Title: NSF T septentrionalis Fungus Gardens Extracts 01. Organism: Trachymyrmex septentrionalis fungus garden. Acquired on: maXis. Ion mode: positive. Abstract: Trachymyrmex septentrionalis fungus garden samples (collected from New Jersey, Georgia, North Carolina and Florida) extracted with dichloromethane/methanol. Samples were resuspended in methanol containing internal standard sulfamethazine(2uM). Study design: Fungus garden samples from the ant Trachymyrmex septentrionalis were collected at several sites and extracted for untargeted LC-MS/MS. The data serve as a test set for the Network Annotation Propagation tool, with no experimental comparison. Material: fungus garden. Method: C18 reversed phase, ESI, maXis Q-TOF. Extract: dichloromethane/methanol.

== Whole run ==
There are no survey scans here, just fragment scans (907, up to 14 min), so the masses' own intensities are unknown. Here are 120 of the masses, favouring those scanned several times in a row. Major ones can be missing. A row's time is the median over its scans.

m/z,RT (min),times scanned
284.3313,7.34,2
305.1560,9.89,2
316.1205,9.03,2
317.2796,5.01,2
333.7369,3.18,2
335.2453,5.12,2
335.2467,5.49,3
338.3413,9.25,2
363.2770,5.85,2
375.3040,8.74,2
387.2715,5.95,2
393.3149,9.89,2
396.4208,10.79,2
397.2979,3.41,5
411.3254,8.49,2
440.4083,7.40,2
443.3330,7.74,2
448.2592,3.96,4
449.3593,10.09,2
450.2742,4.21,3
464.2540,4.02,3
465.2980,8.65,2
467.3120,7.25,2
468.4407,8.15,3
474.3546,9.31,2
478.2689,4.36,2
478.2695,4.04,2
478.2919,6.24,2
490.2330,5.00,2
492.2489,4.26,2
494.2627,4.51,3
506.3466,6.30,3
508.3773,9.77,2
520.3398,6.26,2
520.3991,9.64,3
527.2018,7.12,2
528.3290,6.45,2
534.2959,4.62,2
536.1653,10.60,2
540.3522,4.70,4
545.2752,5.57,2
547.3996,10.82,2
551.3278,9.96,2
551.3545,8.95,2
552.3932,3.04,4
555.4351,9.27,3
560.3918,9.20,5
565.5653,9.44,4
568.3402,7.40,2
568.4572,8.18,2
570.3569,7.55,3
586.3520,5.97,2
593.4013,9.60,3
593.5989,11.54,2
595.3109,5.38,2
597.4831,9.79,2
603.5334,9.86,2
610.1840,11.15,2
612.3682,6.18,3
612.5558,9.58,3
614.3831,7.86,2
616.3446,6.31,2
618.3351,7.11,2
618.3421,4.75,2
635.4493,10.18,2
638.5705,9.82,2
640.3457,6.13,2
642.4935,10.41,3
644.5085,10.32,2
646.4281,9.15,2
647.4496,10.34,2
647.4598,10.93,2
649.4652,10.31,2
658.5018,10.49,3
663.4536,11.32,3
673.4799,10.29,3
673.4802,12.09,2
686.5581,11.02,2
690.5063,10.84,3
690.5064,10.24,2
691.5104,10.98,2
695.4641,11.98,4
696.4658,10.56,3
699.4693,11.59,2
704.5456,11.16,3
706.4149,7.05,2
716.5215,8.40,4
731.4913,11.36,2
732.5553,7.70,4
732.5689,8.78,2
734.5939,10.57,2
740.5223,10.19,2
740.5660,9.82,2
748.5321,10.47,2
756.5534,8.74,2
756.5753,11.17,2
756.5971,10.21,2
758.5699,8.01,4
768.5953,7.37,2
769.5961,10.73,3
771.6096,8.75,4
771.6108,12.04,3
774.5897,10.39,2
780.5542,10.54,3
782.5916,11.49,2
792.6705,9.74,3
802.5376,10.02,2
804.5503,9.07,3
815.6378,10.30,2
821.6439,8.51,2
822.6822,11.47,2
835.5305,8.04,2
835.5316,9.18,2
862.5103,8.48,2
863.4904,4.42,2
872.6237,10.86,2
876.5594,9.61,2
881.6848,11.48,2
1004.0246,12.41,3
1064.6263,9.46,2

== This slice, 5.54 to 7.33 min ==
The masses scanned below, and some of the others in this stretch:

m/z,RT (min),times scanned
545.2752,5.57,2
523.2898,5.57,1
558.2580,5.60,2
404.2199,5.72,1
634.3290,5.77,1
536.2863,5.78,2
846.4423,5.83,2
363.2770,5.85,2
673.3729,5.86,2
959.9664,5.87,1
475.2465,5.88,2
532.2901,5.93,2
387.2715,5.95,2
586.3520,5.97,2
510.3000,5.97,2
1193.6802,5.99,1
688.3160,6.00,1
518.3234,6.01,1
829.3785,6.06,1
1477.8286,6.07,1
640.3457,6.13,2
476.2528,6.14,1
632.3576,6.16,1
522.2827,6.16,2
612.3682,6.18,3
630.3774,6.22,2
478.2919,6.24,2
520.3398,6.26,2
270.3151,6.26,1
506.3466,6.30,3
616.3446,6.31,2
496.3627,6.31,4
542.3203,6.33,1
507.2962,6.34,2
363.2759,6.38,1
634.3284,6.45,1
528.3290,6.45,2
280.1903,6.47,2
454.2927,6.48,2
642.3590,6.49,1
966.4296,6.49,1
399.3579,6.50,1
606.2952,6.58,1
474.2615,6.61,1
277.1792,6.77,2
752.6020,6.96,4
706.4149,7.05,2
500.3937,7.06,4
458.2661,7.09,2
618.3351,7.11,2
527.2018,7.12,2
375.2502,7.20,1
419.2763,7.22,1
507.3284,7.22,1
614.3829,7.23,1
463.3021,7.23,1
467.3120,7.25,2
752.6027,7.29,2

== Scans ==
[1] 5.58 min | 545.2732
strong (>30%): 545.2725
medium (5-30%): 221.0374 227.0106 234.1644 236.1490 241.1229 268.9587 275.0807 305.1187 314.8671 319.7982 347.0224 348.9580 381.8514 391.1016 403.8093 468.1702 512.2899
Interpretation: Ion formula probably C29H38N4NaO5+. This ion alone may not settle the call.

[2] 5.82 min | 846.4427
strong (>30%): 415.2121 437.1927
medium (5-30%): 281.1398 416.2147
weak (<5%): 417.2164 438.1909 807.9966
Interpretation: Ion formula probably C48H64NO12+. This ion alone may not settle the call.

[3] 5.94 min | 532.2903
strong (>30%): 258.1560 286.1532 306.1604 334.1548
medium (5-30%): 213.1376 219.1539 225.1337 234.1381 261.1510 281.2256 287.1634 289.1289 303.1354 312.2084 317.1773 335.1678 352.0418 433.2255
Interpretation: Ion formula probably C30H38N5O4+. (p = 0.60). Class: Carboxylic acids and derivatives.
Possible structures for C30H37N5O4 [M+H]+ (probability): 0.10 CCC(C)(C(=O)NC1CCCC1)N(C(=O)CNC(=O)c1ccccc1)c1c(C)n(C)n(-c2ccccc2)c1=O; 0.90 not listed
Peak formulas, by exact mass: 213.1376 = C14H17N2+; 225.1337 = C10H17N4O2+; 258.1560 = C10H20N5O3+; 261.1510 = C19H19N+•; 281.2256 = C21H29+; 287.1634 = C18H23O3+; 289.1289 = C14H17N4O3+; 303.1354 = C19H17N3O+•; 306.1604 = C19H20N3O+; 312.2084 = C21H28O2+•; 334.1548 = C20H20N3O2+; 335.1678 = C25H21N+•

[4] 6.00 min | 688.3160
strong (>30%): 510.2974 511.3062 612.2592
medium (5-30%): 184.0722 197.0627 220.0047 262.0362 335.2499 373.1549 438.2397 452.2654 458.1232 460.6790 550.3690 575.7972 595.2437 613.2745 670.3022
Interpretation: Formula C35H39F2N9O4 ([M+H]+), rings plus double bonds: 20. No structure assigned.
Peak formulas, by exact mass: 595.2437 = C33H32FN6O4+ (C2H8FN3 lost); 612.2592 = C32H33FN8O4+•; 613.2745 = C34H35F2N6O3+ (CH5N3O lost); 670.3022 = C35H38F2N9O3+ (H2O lost)

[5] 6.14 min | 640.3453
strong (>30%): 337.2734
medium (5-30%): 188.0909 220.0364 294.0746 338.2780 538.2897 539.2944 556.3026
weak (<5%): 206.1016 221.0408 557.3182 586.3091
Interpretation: Ion C29H55NO12P+, likely [M+H]+ of C29H54NO12P; structure open. (p = 0.92). Class: Glycerophospholipids.
Possible structures for C29H54NO12P [M+H]+ (probability): 0.44 CCCCCC=CCC=CCCCCCCCC(=O)OCC(O)COP(=O)(O)OCCNCC1(O)OCC(O)C(O)C1O; 0.27 CCCCCC=CCC=CCCCCCCCC(=O)OC(CO)COP(=O)(O)OCCNCC1(O)OCC(O)C(O)C1O; 0.06 Hexosyl LPE 18:2, CCCCCC=CCC=CCCCCCCCC(=O)OC(CO)COP(=O)(O)OCCNC1OC(CO)C(O)C(O)C1O; 0.23 not listed
Peak formulas, by exact mass: 188.0909 = C8H14NO4+; 206.1016 = C8H16NO5+; 220.0364 = C7H11NO5P+; 337.2734 = C21H37O3+; 556.3026 = C28H47NO8P+

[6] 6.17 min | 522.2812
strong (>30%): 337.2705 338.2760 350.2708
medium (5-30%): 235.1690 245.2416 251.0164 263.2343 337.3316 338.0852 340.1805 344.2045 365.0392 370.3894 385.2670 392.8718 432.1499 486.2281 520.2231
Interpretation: Composition C24H45NO9P+; not identified further. This scan alone may not settle the call.

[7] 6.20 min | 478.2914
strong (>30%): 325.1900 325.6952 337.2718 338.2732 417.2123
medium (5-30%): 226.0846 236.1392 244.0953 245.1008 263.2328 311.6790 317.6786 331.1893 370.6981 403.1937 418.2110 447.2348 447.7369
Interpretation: lysophosphatidylethanolamine; LPE 18:2; C23H44NO7P; [M+H]+.
Peak formulas, by exact mass: 226.0846 = C7H17NO5P+; 244.0953 = C7H19NO6P+; 337.2718 = C21H37O3+; 418.2110 = C20H35O7P+•

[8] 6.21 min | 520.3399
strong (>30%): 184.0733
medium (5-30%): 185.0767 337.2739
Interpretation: Likely the lipid LPC 18:2 (C26H50NO7P, [M+H]+). (p = 0.81).
Peak formulas, by exact mass: 184.0733 = C5H15NO4P+; 337.2739 = C21H37O3+

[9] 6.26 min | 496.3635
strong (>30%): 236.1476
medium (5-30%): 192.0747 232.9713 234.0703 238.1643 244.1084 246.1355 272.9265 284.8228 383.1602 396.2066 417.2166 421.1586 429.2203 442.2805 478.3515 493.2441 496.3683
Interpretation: Ion formula probably C28H50NO6+.

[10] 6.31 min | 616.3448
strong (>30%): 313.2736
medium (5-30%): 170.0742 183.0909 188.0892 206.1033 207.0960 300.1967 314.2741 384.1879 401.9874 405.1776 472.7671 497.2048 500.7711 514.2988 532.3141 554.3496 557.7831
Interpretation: Ion formula probably C27H55NO12P+.

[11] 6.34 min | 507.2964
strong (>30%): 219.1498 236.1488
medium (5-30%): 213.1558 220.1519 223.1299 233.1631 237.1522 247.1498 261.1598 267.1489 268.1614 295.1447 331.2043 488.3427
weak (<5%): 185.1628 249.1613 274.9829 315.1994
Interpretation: Ion formula probably C29H39N4O4+. (p = 0.63).
Possible structures for C29H38N4O4 [M+H]+ (probability): 0.17 Mucronine A, CCC(C)C1NC(=O)C(N(C)C)Cc2cc(ccc2OC)C=CNC(=O)C(Cc2ccccc2)NC1=O; 0.83 not listed
Peak formulas, by exact mass: 219.1498 = C13H19N2O+; 261.1598 = C15H21N2O2+; 267.1489 = C17H19N2O+; 295.1447 = C18H19N2O2+; 331.2043 = C24H27O+

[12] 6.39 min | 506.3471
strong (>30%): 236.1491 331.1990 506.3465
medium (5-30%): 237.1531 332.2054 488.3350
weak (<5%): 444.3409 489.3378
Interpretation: Likely the lipid LDGTS 19:5 (C29H47NO6, [M+H]+). (p = 0.76).
Peak formulas, by exact mass: 236.1491 = C10H22NO5+; 332.2054 = C16H30NO6+; 488.3350 = C29H46NO5+ (H2O lost); 506.3465 = C29H48NO6+ precursor

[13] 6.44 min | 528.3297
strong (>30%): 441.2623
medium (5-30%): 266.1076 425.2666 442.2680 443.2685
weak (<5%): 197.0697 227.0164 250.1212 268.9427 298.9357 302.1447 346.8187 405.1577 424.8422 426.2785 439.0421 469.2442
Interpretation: Ion formula probably C24H51NO9P+. This ion alone may not settle the call. (p = 0.51).
Peak formulas, by exact mass: 425.2666 = C20H42O7P+; 441.2623 = C20H42O8P+ (C4H9NO lost)

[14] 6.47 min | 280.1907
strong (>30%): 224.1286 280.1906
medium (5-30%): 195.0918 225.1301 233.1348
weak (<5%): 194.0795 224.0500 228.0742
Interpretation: Ion C16H26NO3+, likely [M+H]+ of C16H25NO3; structure open. This scan alone may not settle the call. (p = 0.72).
Peak formulas, by exact mass: 224.1286 = C12H18NO3+ (C4H8 lost); 280.1906 = C16H26NO3+ precursor

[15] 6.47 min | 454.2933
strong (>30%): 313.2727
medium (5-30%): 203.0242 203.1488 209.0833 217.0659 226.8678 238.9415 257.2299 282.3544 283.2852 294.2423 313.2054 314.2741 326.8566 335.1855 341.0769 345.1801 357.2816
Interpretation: Level 3: LPE 16:0 | C21H44NO7P | [M+H]+. Branching and the place of the chain on the backbone are not determined.
Peak formulas, by exact mass: 294.2423 = C18H32NO2+; 313.2727 = C19H37O3+

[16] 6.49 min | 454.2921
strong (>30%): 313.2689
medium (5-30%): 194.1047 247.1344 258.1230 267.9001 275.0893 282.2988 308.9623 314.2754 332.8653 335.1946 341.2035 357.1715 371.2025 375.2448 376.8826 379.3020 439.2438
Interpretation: Ion formula probably C21H45NO7P+.

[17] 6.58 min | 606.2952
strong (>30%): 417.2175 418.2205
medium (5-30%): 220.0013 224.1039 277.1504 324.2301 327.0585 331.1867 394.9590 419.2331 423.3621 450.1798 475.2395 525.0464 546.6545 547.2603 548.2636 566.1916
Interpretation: Candidate ion formulas, none certain: C28H50NO9P2+, score 0.09.

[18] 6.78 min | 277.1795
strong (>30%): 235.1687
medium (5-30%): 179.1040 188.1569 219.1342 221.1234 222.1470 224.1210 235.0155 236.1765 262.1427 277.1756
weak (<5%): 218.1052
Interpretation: Ion C17H25O3+, likely [M+H]+ of C17H24O3; structure open. This scan alone may not settle the call. (p = 0.80).
Possible structures for C17H24O3 [M+H]+ (probability): 0.08 (2,6-ditert-butyl-4-formylphenyl) acetate, CC(=O)Oc1c(C(C)(C)C)cc(C=O)cc1C(C)(C)C; 0.03 CC(=O)Oc1c(C)cc2c(c1O)C(C)CCC2C(C)C; 0.03 (2,4-ditert-butyl-6-formylphenyl) acetate, CC(=O)Oc1c(C=O)cc(C(C)(C)C)cc1C(C)(C)C; 0.86 not listed
Peak formulas, by exact mass: 235.1687 = C15H23O2+ (C2H2O lost); 236.1765 = C15H24O2+•

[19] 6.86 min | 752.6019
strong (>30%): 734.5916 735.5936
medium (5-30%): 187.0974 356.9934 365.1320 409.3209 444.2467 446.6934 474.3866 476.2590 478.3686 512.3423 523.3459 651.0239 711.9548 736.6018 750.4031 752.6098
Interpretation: Ion formula probably C44H82NO8+.

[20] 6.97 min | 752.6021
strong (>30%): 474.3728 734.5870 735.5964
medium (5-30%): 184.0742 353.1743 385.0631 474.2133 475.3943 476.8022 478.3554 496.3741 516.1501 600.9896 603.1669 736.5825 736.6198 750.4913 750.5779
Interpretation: Ion formula probably C44H82NO8+.

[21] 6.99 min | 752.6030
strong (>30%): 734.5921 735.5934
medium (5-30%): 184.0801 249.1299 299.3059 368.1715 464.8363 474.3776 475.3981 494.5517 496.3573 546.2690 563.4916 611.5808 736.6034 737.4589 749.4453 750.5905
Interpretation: Ion formula probably C44H82NO8+. Some main peaks are unassigned, so the spectrum may be mixed.

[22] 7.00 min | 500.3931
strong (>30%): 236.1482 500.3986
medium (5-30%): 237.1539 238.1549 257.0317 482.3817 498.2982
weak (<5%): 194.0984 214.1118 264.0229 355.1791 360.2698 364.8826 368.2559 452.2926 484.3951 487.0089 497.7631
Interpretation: Ion C28H54NO6+, likely [M+H]+ of C28H53NO6; structure open. (p = 0.71).
Peak formulas, by exact mass: 236.1482 = C10H22NO5+; 482.3817 = C28H52NO5+ (H2O lost); 500.3986 = C28H54NO6+ precursor

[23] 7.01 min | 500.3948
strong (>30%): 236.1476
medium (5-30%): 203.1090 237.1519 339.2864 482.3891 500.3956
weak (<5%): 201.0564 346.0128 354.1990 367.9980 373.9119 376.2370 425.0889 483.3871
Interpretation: Ion formula probably C28H54NO6+.

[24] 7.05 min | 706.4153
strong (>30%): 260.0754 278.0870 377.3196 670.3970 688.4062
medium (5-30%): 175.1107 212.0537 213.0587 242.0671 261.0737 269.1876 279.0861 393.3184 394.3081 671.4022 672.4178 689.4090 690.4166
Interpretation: Ion formula probably C38H60NO11+. (p = 0.82).
Peak formulas, by exact mass: 175.1107 = C12H15O+; 260.0754 = C10H14NO7+; 278.0870 = C10H16NO8+; 279.0861 = C14H15O6+; 377.3196 = C28H41+; 670.3970 = C38H56NO9+ (2 H2O lost); 688.4062 = C38H58NO10+ (H2O lost)

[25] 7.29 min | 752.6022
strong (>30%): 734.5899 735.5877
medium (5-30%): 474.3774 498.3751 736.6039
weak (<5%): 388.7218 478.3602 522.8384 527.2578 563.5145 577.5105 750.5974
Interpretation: Ion formula probably C44H82NO8+. The call may need more than this one scan. (p = 0.60).
Peak formulas, by exact mass: 474.3774 = C26H52NO6+; 734.5899 = C44H80NO7+ (H2O lost)

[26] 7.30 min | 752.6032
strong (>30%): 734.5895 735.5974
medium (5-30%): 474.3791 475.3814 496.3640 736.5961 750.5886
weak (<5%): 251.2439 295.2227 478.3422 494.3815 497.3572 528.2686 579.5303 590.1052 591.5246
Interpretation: Ion formula probably C44H82NO8+. The call may need more than this one scan. (p = 0.58).
Peak formulas, by exact mass: 474.3791 = C26H52NO6+; 496.3640 = C28H50NO6+; 734.5895 = C44H80NO7+ (H2O lost); 735.5974 = C44H81NO7+•

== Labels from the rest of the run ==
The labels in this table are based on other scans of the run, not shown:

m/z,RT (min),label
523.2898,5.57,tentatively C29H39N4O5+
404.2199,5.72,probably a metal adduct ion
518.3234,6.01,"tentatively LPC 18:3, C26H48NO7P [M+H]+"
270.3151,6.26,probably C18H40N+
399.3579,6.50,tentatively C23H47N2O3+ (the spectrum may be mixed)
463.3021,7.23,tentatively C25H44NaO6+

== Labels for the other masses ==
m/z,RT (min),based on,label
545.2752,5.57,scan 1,tentatively C29H38N4NaO5+
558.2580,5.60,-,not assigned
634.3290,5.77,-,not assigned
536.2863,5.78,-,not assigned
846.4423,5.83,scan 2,tentatively C48H64NO12+
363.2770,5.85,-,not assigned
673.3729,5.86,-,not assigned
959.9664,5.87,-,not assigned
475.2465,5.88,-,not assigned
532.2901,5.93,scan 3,tentatively C30H38N5O4+
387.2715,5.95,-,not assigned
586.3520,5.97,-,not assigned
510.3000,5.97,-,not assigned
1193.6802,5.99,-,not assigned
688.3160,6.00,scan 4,probably C35H39F2N9O4 [M+H]+
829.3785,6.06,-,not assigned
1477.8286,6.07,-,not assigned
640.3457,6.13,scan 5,probably C29H54NO12P [M+H]+
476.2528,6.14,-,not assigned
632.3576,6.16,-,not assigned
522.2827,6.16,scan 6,probably C24H45NO9P+
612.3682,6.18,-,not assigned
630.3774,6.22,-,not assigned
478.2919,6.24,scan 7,"LPE 18:2, C23H44NO7P [M+H]+"
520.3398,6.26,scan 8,"likely LPC 18:2, C26H50NO7P [M+H]+"
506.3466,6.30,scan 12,"likely LDGTS 19:5, C29H47NO6 [M+H]+"
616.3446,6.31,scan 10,tentatively C27H55NO12P+
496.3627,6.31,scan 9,tentatively C28H50NO6+
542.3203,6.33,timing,probably [M+Na]+ of the molecule that gives 520.3398 (likely LPC 18:2)
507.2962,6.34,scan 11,tentatively C29H39N4O4+
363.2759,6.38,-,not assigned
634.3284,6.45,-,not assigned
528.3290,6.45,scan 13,tentatively C24H51NO9P+
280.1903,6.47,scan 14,probably C16H25NO3 [M+H]+
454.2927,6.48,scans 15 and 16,"LPE 16:0, C21H44NO7P [M+H]+"
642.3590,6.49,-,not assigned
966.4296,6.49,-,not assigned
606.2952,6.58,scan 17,not assigned
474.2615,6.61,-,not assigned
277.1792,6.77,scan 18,probably C17H24O3 [M+H]+
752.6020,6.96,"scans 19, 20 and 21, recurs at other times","tentatively C44H82NO8+ (perhaps background, or a peak's tail)"
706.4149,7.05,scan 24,tentatively C38H60NO11+
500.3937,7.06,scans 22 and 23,probably C28H53NO6 [M+H]+
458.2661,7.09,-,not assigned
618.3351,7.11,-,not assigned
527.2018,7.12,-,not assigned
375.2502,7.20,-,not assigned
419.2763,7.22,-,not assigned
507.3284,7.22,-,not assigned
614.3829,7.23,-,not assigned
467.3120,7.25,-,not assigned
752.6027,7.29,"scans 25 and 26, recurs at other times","tentatively C44H82NO8+ (perhaps background, or a peak's tail)"

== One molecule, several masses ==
- At 6.26 min, 2 masses probably come from one molecule, likely LPC 18:2 (C26H50NO7P): 520.3398 [M+H]+ and 542.3203 [M+Na]+.